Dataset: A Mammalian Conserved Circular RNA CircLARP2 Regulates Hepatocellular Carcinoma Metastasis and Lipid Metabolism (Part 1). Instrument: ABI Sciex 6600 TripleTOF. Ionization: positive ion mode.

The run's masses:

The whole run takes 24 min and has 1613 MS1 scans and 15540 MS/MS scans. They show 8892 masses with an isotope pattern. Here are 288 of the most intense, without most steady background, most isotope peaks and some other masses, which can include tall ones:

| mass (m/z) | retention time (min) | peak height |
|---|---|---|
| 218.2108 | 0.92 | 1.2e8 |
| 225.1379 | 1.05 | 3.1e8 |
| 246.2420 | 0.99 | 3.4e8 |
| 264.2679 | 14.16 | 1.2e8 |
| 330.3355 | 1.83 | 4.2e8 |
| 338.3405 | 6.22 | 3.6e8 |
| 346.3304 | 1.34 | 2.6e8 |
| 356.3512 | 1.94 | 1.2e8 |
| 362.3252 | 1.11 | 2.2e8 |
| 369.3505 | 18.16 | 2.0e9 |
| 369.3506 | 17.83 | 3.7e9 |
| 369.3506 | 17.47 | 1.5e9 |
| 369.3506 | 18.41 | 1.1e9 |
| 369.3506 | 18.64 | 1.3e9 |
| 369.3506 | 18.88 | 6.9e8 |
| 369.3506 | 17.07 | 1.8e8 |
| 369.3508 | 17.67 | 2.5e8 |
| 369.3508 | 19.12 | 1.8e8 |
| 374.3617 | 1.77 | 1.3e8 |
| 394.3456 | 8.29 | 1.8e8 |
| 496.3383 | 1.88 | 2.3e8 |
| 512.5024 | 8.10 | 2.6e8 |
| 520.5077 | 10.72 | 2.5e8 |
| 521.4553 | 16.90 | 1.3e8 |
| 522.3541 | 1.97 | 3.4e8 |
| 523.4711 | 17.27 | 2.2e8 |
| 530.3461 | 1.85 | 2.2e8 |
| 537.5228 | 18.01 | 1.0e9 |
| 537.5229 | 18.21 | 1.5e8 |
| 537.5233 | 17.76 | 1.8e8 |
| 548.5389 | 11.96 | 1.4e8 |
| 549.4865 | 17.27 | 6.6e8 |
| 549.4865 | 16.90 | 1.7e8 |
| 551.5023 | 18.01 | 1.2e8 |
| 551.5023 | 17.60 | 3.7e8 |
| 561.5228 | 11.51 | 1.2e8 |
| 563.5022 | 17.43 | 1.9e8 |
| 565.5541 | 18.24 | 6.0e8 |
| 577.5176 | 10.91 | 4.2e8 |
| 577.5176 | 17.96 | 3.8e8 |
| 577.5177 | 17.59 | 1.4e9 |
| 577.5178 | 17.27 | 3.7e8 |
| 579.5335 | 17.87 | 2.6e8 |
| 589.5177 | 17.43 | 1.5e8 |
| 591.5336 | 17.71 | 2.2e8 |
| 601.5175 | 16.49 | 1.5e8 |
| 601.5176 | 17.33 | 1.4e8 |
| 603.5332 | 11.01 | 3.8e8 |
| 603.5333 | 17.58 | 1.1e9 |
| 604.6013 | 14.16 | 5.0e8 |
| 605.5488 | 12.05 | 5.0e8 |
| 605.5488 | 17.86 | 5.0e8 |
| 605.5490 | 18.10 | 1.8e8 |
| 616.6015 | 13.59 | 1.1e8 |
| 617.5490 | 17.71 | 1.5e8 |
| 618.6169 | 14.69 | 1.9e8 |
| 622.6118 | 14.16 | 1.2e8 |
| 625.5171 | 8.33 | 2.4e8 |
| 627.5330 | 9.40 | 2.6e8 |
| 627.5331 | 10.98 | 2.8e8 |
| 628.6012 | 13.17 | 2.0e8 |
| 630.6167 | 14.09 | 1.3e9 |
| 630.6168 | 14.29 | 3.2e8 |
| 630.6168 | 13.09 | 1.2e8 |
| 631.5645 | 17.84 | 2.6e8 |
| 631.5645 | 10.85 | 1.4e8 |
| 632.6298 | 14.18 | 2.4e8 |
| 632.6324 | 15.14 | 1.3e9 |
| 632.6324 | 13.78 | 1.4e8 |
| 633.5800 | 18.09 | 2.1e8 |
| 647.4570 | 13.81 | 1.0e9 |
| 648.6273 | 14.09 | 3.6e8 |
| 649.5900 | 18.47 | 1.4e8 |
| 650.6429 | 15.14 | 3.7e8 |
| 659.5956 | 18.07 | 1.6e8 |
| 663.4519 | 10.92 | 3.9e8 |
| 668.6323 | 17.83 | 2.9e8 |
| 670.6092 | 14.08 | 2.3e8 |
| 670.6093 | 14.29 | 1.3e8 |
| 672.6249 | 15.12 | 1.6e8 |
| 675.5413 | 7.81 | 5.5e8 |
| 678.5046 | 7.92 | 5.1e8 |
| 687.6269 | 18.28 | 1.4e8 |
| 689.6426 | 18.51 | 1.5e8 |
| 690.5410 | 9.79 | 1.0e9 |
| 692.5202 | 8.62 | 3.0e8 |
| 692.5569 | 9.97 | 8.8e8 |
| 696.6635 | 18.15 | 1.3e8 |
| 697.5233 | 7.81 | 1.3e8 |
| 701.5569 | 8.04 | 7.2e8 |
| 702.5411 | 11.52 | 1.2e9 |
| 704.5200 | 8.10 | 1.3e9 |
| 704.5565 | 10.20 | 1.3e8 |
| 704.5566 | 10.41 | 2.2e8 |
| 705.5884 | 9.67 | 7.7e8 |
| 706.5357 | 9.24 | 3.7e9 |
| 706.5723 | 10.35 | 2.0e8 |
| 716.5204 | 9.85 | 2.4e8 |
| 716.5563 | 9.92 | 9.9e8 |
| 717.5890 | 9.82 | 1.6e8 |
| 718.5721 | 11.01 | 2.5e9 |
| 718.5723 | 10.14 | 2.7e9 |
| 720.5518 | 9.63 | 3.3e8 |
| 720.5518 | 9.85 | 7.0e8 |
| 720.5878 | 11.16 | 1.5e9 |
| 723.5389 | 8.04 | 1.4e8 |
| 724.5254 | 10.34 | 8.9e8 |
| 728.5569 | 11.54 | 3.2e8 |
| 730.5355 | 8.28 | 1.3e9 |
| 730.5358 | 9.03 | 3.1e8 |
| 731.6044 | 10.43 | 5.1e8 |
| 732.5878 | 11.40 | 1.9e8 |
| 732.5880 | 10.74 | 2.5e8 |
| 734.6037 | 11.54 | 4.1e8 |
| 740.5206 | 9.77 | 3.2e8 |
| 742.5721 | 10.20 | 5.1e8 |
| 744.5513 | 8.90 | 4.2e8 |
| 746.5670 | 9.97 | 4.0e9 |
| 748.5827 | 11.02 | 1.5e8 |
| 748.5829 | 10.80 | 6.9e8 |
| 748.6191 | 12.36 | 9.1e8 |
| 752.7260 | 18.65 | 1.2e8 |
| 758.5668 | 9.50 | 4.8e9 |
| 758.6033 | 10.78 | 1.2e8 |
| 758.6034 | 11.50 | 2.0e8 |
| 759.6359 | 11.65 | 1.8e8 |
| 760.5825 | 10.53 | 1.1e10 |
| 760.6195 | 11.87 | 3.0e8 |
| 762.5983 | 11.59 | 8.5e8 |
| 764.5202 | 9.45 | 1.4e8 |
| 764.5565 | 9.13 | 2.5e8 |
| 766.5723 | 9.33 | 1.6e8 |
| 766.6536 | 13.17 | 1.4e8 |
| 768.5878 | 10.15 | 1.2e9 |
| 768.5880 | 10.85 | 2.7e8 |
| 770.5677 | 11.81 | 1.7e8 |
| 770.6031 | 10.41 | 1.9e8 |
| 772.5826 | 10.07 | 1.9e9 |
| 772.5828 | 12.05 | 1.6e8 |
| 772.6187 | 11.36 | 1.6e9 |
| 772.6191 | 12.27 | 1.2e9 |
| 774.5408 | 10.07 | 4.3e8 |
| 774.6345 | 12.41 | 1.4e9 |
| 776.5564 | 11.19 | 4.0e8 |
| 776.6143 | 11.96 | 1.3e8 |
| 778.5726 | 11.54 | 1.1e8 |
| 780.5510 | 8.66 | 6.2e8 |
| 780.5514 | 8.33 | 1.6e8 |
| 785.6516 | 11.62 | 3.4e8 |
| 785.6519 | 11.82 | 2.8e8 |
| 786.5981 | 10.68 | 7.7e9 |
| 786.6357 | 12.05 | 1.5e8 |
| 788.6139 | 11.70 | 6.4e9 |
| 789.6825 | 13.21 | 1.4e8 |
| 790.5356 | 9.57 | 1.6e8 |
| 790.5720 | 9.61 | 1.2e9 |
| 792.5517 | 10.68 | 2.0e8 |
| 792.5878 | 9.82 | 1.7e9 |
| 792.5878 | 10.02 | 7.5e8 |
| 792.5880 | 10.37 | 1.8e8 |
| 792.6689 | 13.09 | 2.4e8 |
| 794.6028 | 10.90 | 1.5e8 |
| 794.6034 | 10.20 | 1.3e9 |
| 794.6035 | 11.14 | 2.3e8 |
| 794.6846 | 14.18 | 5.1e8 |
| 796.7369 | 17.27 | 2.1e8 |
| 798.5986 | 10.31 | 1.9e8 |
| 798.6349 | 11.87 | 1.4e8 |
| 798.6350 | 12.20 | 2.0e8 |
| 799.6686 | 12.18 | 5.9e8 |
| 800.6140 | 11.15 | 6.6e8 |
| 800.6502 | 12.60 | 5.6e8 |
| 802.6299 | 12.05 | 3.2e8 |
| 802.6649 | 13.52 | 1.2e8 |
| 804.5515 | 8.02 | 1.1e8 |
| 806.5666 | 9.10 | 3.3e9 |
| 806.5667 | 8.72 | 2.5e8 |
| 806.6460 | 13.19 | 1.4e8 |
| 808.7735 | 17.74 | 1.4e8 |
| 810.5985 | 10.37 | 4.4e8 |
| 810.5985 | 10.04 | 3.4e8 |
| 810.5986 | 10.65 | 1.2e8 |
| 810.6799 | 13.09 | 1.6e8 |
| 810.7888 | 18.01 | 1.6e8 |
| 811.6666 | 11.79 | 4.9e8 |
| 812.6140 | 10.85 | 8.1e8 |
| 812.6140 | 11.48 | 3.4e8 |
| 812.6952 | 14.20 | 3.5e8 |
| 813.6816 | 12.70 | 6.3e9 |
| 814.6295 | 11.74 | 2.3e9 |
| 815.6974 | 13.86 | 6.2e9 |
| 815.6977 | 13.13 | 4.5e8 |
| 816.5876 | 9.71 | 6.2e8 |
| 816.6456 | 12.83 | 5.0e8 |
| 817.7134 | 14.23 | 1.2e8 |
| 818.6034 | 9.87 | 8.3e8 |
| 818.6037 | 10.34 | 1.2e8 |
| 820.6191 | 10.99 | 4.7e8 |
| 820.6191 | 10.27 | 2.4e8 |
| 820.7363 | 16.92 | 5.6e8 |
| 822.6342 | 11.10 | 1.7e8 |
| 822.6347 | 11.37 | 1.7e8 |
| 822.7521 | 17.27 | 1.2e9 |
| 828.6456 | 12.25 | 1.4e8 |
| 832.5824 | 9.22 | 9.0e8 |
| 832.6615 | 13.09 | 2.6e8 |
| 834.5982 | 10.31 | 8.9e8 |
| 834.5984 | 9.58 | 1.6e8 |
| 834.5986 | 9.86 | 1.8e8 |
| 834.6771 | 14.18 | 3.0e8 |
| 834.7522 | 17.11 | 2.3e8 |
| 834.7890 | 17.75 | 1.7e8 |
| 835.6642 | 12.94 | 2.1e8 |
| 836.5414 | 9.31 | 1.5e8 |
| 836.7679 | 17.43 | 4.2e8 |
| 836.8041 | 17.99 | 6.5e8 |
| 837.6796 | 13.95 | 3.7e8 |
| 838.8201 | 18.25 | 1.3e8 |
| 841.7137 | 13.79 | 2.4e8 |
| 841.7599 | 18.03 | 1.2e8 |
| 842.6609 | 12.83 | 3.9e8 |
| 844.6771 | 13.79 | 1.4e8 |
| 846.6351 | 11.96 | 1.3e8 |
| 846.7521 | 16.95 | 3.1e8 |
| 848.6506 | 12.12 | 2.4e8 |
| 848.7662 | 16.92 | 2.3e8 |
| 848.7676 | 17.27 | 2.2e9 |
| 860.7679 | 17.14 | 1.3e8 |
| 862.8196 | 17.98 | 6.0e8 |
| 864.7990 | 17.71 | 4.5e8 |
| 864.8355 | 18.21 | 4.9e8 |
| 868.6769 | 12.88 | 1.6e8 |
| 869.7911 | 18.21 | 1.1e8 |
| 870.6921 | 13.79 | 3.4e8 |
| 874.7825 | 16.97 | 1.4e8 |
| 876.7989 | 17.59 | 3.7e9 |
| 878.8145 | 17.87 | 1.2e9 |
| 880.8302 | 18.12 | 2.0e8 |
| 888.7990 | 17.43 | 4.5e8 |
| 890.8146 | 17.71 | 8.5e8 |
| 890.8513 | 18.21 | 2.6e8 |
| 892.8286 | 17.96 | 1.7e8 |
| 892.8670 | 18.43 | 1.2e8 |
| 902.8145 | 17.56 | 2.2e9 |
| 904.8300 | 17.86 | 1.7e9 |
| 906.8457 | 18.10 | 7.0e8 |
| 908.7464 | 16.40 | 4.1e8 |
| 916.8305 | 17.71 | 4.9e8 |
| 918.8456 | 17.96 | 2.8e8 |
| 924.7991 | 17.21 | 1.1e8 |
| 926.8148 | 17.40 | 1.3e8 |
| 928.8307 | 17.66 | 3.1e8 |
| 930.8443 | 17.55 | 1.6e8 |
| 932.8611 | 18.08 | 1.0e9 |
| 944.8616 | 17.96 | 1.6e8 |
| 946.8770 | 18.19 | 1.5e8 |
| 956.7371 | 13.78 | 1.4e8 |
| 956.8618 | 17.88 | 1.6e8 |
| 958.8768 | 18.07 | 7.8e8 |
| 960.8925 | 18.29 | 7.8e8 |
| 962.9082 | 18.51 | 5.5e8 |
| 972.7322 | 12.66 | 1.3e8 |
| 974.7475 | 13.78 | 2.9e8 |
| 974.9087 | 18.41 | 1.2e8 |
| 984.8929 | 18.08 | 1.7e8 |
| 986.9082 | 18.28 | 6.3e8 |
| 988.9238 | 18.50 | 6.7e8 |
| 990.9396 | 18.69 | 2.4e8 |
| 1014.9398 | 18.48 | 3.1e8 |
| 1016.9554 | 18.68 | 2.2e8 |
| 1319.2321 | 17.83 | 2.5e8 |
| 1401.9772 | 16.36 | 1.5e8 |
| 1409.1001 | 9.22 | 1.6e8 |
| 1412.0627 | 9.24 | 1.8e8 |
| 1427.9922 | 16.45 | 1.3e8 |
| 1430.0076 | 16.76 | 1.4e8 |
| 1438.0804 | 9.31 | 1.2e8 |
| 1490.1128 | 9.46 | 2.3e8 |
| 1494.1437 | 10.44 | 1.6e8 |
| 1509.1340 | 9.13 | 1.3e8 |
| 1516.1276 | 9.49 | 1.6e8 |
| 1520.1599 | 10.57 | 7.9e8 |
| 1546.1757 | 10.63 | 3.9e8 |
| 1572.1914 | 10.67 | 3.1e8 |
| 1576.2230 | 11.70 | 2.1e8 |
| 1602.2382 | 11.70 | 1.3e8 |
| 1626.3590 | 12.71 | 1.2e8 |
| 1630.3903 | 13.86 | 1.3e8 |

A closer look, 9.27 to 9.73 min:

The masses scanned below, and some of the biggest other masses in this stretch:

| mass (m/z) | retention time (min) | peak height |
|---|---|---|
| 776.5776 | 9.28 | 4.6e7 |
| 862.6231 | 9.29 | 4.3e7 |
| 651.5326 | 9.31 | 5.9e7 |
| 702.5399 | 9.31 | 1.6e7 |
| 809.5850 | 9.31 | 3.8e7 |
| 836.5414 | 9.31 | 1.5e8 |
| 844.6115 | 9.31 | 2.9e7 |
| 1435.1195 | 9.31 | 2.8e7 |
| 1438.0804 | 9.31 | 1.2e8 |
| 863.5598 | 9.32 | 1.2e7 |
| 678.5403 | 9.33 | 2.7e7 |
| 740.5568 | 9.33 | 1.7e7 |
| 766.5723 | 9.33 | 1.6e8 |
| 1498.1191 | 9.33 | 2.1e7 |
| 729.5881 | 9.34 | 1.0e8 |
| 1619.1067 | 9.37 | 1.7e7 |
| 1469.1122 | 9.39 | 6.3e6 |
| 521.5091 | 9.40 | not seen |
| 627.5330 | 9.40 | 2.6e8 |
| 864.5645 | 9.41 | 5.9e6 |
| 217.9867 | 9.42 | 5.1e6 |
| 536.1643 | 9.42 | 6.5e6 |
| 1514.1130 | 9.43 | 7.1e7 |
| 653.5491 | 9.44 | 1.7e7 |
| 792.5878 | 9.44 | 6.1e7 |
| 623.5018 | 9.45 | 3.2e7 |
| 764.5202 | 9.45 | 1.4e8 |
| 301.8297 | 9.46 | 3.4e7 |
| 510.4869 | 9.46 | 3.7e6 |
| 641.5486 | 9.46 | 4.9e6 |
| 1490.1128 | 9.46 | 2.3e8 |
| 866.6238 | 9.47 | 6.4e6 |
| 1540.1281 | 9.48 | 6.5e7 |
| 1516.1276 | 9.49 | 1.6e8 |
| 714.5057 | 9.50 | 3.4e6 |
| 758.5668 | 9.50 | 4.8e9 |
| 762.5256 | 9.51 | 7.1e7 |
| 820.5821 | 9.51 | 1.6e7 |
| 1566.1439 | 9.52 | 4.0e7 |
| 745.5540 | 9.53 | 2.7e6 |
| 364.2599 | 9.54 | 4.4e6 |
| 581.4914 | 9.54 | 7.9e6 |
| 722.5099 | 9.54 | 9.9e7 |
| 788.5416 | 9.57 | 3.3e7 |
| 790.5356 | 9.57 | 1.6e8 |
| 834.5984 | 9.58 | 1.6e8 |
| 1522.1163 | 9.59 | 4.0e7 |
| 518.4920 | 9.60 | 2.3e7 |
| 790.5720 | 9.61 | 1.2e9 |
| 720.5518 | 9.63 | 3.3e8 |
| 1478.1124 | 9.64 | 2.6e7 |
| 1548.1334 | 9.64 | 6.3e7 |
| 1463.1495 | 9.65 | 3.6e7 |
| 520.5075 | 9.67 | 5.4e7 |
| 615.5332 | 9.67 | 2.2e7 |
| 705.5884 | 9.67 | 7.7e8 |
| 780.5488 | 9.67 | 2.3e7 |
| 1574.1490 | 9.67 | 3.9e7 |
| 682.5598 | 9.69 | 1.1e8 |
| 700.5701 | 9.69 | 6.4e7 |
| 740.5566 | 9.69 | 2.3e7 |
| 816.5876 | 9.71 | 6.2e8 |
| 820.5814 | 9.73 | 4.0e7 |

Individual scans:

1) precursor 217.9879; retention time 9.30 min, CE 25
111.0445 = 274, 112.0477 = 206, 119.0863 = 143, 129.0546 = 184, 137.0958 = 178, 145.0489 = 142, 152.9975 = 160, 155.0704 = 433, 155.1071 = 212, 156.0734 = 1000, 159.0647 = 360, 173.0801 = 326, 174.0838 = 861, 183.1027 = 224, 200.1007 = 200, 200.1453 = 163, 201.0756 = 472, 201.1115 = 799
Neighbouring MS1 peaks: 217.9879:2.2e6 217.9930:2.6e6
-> Formula: undetermined. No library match. The spectrum may be mixed.

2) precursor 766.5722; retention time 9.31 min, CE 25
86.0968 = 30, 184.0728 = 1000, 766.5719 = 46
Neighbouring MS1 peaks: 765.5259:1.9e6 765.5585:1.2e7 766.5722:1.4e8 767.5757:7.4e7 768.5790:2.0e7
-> Composition C44H81NO7P+; not identified further.
Fragment ions:
184.0728 C5H15NO4P+
766.5719 C44H81NO7P+ (precursor)

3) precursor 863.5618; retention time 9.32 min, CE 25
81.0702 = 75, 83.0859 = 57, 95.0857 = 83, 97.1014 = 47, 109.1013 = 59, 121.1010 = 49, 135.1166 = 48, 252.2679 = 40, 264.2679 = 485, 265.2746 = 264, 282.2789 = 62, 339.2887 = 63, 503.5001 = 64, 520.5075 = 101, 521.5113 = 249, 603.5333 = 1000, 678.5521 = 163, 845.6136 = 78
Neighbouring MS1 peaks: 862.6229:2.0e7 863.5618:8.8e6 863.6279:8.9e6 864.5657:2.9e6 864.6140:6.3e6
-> Likely formula C45H83O13P ([M+H]+, ion C45H84O13P+). The spectrum may be mixed.

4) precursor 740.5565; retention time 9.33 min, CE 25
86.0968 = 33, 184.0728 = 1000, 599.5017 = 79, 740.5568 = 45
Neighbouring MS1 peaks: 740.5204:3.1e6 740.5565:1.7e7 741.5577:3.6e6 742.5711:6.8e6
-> Probably PC O-34:4, C42H78NO7P, as [M+H]+.
Fragment ions:
184.0728 C5H15NO4P+
599.5017 C39H67O4+
740.5568 C42H79NO7P+ (precursor)

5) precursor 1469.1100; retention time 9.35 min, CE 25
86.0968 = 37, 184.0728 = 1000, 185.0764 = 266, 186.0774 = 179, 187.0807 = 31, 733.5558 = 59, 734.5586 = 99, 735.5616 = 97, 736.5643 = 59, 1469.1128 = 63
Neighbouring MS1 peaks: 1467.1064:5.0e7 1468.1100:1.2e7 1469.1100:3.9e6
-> Best ion formula, uncertain: C80H160NO17P2+.
Fragment ions:
184.0728 C5H15NO4P+
1469.1128 C80H160NO17P2+ (precursor)

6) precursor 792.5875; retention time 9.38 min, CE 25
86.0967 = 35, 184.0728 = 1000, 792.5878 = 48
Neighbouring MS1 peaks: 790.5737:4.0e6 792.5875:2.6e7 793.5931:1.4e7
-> Probably PC O-38:6, C46H82NO7P, as [M+H]+.
Fragment ions:
184.0728 C5H15NO4P+
792.5878 C46H83NO7P+ (precursor)

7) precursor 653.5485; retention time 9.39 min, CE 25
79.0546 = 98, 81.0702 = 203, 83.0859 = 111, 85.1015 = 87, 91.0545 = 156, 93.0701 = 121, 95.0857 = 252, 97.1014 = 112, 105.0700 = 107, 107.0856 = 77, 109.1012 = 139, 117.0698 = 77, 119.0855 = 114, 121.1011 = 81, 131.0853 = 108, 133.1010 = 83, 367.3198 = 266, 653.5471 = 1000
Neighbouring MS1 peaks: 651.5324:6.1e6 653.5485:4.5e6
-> Best ion formula, uncertain: C43H73O4+. Likely class: Glycerolipids.
Fragment ions:
79.0546 C6H7+
81.0702 C6H9+
83.0859 C6H11+
85.1015 C6H13+
91.0545 C7H7+
93.0701 C7H9+
95.0857 C7H11+
97.1014 C7H13+
105.0700 C8H9+
107.0856 C8H11+
109.1012 C8H13+
117.0698 C9H9+
119.0855 C9H11+
121.1011 C9H13+
131.0853 C10H11+
133.1010 C10H13+
367.3198 C23H43O3+
653.5471 C43H73O4+ (precursor)

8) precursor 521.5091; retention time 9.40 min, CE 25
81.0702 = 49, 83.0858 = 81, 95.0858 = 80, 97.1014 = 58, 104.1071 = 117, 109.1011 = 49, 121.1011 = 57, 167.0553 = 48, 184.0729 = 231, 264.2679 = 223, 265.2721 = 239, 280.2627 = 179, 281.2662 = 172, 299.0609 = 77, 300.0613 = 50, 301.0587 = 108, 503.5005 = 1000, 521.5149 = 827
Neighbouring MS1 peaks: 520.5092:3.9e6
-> Best ion formula, uncertain: C34H66NO2+. What was isolated is the M+1 isotope of that ion.

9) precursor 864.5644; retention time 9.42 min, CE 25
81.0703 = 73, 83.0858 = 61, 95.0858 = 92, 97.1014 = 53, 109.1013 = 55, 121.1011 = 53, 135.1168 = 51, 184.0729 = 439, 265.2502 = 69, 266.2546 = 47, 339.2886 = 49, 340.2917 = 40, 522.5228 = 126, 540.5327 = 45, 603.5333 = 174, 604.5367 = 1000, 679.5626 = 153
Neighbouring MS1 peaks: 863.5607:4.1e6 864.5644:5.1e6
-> Small ions: 135.1168 C10H15+, 121.1011 C9H13+, 109.1013 C8H13+, 97.1014 C7H13+, 95.0858 C7H11+, 83.0858 C6H11+, 81.0703 C6H9+. Formula: undetermined. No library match.

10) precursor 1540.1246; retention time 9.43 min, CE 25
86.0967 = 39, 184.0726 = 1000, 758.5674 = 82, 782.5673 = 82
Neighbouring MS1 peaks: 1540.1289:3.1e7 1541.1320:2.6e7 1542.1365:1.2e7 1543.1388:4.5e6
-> Best ion formula, uncertain: C86H161N2O16P2+.
Fragment ions:
184.0726 C5H15NO4P+

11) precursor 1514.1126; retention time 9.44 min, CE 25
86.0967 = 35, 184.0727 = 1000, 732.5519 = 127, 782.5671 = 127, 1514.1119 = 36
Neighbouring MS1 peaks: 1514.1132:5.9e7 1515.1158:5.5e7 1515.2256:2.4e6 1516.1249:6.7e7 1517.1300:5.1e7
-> A weak lead: PC 33:1, C41H80NO8P, [2M+Na]+. Another ion of the same compound would help confirm this.

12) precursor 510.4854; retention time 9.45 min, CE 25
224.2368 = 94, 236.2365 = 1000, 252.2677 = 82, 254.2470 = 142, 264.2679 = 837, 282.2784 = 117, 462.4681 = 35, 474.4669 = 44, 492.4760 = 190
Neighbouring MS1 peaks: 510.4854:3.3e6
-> Level 3: Cer 32:1;O2 | C32H63NO3 | [M+H]+. Sum composition; the individual chains are not resolved.
Fragment ions:
224.2368 C15H30N+
236.2365 C16H30N+
252.2677 C17H34N+
254.2470 C16H32NO+
264.2679 C18H34N+
282.2784 C18H36NO+
474.4669 C32H60NO+ (loss of 2 H2O)

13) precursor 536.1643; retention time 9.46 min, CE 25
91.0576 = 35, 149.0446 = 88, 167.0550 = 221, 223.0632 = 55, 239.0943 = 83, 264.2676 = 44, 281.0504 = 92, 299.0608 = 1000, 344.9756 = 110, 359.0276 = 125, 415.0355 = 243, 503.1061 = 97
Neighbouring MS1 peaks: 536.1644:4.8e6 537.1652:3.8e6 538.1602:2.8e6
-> Likely siloxane background ion.

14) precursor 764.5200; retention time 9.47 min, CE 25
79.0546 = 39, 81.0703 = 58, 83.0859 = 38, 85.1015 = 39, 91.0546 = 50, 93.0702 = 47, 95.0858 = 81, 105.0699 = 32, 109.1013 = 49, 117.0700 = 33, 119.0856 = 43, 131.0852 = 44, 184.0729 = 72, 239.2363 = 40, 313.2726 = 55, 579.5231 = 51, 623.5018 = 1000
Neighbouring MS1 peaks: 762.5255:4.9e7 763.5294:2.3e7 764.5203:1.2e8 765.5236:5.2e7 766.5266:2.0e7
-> Composition C43H75NO8P+; not identified further.

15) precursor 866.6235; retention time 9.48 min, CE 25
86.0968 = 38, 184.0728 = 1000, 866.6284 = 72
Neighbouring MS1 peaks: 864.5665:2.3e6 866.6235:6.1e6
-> Best ion formula, uncertain: C49H89NO9P+.
Fragment ions:
184.0728 C5H15NO4P+
866.6284 C49H89NO9P+ (precursor)

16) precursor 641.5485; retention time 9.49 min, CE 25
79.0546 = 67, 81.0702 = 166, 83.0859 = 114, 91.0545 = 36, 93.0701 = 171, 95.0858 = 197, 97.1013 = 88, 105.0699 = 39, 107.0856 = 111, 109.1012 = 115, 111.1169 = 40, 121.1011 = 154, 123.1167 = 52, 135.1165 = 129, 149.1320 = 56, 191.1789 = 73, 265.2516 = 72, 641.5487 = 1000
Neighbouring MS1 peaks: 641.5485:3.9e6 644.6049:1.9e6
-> Best ion formula, uncertain: C42H73O4+.
Fragment ions:
79.0546 C6H7+
81.0702 C6H9+
83.0859 C6H11+
91.0545 C7H7+
93.0701 C7H9+
95.0858 C7H11+
97.1013 C7H13+
105.0699 C8H9+
107.0856 C8H11+
109.1012 C8H13+
111.1169 C8H15+
121.1011 C9H13+
123.1167 C9H15+
135.1165 C10H15+
149.1320 C11H17+
191.1789 C14H23+
641.5487 C42H73O4+ (precursor)

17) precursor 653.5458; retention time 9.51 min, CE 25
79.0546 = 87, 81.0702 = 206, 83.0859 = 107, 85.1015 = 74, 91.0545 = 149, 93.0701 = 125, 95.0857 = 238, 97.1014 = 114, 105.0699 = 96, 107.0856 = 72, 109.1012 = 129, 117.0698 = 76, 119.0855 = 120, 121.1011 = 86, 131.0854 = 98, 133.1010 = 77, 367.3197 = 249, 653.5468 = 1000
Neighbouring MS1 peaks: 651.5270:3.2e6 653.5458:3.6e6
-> Best ion formula, uncertain: C43H73O4+. Likely class: Glycerolipids.
Fragment ions:
79.0546 C6H7+
81.0702 C6H9+
83.0859 C6H11+
85.1015 C6H13+
91.0545 C7H7+
93.0701 C7H9+
95.0857 C7H11+
97.1014 C7H13+
105.0699 C8H9+
107.0856 C8H11+
109.1012 C8H13+
117.0698 C9H9+
119.0855 C9H11+
121.1011 C9H13+
131.0854 C10H11+
133.1010 C10H13+
367.3197 C23H43O3+
653.5468 C43H73O4+ (precursor)

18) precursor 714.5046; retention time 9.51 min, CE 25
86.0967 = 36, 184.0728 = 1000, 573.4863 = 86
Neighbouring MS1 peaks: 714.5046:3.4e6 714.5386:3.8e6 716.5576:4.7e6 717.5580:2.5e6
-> Best ion formula, uncertain: C39H73NO8P+. The spectrum may be mixed.
Fragment ions:
184.0728 C5H15NO4P+
573.4863 C37H65O4+ (loss of C2H8NO4P)

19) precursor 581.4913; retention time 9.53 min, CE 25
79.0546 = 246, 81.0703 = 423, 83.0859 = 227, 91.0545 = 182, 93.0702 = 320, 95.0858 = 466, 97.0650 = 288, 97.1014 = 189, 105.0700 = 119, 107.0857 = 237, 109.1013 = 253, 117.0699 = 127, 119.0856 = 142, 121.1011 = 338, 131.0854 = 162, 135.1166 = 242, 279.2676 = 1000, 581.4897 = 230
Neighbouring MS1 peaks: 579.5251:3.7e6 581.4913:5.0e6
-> Best ion formula, uncertain: C39H65O3+.
Fragment ions:
79.0546 C6H7+
81.0703 C6H9+
83.0859 C6H11+
91.0545 C7H7+
93.0702 C7H9+
95.0858 C7H11+
97.0650 C6H9O+
97.1014 C7H13+
105.0700 C8H9+
107.0857 C8H11+
109.1013 C8H13+
117.0699 C9H9+
119.0856 C9H11+
121.1011 C9H13+
131.0854 C10H11+
135.1166 C10H15+
279.2676 C19H35O+
581.4897 C39H65O3+ (precursor)

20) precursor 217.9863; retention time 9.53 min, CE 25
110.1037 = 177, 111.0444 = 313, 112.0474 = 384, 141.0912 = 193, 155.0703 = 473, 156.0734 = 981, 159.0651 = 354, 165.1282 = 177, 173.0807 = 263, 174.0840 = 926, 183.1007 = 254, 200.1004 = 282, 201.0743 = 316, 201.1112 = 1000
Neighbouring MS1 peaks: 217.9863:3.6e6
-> Formula: undetermined. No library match.

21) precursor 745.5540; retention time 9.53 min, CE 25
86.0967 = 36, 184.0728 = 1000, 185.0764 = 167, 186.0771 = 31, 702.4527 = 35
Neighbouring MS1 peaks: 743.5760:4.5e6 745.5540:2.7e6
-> Best ion formula, uncertain: C41H79NO8P+.

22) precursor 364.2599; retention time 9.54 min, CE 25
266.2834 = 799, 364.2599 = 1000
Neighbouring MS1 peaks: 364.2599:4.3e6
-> Composition C18H39NO4P+; not identified further. Possibly formed in the source.
Fragment ions:
266.2834 C18H36N+ (loss of H3PO4)
364.2599 C18H39NO4P+ (precursor)

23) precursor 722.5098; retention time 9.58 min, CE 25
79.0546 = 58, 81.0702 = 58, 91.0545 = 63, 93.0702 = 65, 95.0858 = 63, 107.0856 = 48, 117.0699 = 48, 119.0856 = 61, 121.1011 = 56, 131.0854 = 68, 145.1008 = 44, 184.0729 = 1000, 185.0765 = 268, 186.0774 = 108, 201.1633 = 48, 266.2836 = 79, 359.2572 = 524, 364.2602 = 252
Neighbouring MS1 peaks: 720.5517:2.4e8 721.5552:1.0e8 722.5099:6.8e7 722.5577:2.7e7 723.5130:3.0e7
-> Composition C41H73NO7P+; not identified further.
Fragment ions:
79.0546 C6H7+
81.0702 C6H9+
91.0545 C7H7+
93.0702 C7H9+
95.0858 C7H11+
107.0856 C8H11+
117.0699 C9H9+
119.0856 C9H11+
121.1011 C9H13+
131.0854 C10H11+
145.1008 C11H13+
184.0729 C5H15NO4P+
201.1633 C15H21+
266.2836 C18H36N+
359.2572 C23H35O3+
364.2602 C18H39NO4P+

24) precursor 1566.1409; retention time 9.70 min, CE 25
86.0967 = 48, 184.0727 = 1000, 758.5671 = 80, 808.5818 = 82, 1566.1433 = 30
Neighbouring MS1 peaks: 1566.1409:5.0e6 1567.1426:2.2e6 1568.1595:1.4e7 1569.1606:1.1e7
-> Best ion formula, uncertain: C86H164N2NaO16P2+.
Fragment ions:
86.0967 C5H12N+
1566.1433 C86H164N2NaO16P2+ (precursor)

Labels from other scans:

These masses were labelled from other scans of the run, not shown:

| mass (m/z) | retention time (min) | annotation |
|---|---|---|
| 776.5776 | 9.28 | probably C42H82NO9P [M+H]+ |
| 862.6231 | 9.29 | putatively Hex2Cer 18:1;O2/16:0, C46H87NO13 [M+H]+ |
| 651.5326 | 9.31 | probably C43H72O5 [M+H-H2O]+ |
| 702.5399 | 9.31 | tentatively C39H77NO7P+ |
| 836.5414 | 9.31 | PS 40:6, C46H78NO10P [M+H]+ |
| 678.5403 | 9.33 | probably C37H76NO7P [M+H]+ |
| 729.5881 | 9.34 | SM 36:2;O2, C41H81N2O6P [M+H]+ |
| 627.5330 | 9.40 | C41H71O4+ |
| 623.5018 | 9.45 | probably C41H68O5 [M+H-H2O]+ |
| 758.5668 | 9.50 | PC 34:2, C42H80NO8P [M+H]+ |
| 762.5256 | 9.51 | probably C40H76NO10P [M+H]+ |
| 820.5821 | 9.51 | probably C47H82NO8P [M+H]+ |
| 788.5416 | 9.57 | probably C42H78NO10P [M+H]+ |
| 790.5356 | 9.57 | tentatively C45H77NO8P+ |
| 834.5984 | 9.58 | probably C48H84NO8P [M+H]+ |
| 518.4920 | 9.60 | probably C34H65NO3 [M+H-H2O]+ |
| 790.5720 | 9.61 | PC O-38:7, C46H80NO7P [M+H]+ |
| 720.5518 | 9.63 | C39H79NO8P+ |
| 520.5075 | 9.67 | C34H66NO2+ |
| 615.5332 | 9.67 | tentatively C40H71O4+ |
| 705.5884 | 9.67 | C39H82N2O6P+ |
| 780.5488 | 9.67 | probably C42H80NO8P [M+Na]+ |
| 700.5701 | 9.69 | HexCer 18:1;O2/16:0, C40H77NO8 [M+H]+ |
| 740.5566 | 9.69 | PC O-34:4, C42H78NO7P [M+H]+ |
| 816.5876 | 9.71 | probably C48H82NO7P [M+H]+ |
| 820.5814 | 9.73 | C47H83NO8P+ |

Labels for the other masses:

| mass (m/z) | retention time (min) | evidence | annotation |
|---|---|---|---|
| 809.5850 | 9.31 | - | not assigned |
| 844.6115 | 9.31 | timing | probably [M+H-H2O]+ of the molecule that gives 862.6231 (putatively Hex2Cer 18:1;O2/16:0) |
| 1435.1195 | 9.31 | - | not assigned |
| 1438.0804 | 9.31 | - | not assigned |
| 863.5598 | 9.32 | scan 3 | probably C45H83O13P [M+H]+ (the spectrum may be mixed) |
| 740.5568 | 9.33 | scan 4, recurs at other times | likely PC O-34:4, C42H78NO7P [M+H]+ (perhaps background, or a peak's tail) |
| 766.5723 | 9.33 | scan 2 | C44H81NO7P+ |
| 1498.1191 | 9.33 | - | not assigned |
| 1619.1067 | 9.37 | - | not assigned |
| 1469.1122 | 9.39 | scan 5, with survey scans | probably an isotope peak of 1464.0968, and not the ion that its scan alone suggests |
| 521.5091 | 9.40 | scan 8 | perhaps an isotope peak of C34H66NO2+ (not in the survey scan, so doubtful) |
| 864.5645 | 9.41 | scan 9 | not assigned |
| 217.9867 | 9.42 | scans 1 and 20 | not assigned |
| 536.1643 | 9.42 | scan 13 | probably a siloxane background ion |
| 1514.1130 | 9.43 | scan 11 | tentatively PC 33:1, C41H80NO8P [2M+Na]+ |
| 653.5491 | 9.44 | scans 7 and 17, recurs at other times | tentatively C43H73O4+ (perhaps background, or a peak's tail) |
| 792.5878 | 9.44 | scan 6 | likely PC O-38:6, C46H82NO7P [M+H]+ |
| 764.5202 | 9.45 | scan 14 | probably C43H75NO8P+ |
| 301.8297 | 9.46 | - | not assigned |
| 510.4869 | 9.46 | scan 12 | Cer 32:1;O2, C32H63NO3 [M+H]+ |
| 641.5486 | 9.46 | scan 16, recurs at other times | tentatively C42H73O4+ (perhaps background, or a peak's tail) |
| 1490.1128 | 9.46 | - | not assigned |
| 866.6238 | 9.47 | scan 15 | tentatively C49H89NO9P+ |
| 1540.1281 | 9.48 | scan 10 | tentatively C86H161N2O16P2+ |
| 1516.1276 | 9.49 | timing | probably [2M+H]+ of the molecule that gives 758.5668 (PC 34:2) |
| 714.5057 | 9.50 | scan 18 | tentatively C39H73NO8P+ (the spectrum may be mixed) |
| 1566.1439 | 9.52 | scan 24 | tentatively C86H164N2NaO16P2+ |
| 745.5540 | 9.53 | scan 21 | perhaps an isotope peak of C41H79NO8P+ |
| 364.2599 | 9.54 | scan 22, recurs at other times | probably C18H39NO4P+ (perhaps background, or a peak's tail) |
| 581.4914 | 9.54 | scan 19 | tentatively C39H65O3+ |
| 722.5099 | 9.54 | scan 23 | C41H73NO7P+ |
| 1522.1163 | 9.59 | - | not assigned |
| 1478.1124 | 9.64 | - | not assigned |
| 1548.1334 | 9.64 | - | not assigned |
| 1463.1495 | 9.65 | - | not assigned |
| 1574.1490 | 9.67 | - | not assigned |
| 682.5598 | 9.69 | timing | probably [M+H-H2O]+ of the molecule that gives 700.5701 (HexCer 18:1;O2/16:0) |

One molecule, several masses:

- At 9.29 min, 2 masses probably come from one molecule, putatively Hex2Cer 18:1;O2/16:0 (C46H87NO13): 862.6231 [M+H]+ and 844.6115 [M+H-H2O]+.
- At 9.50 min, 2 masses probably come from one molecule, PC 34:2 (C42H80NO8P): 758.5668 [M+H]+ and 1516.1276 [2M+H]+.
- At 9.69 min, 2 masses probably come from one molecule, HexCer 18:1;O2/16:0 (C40H77NO8): 700.5701 [M+H]+ and 682.5598 [M+H-H2O]+.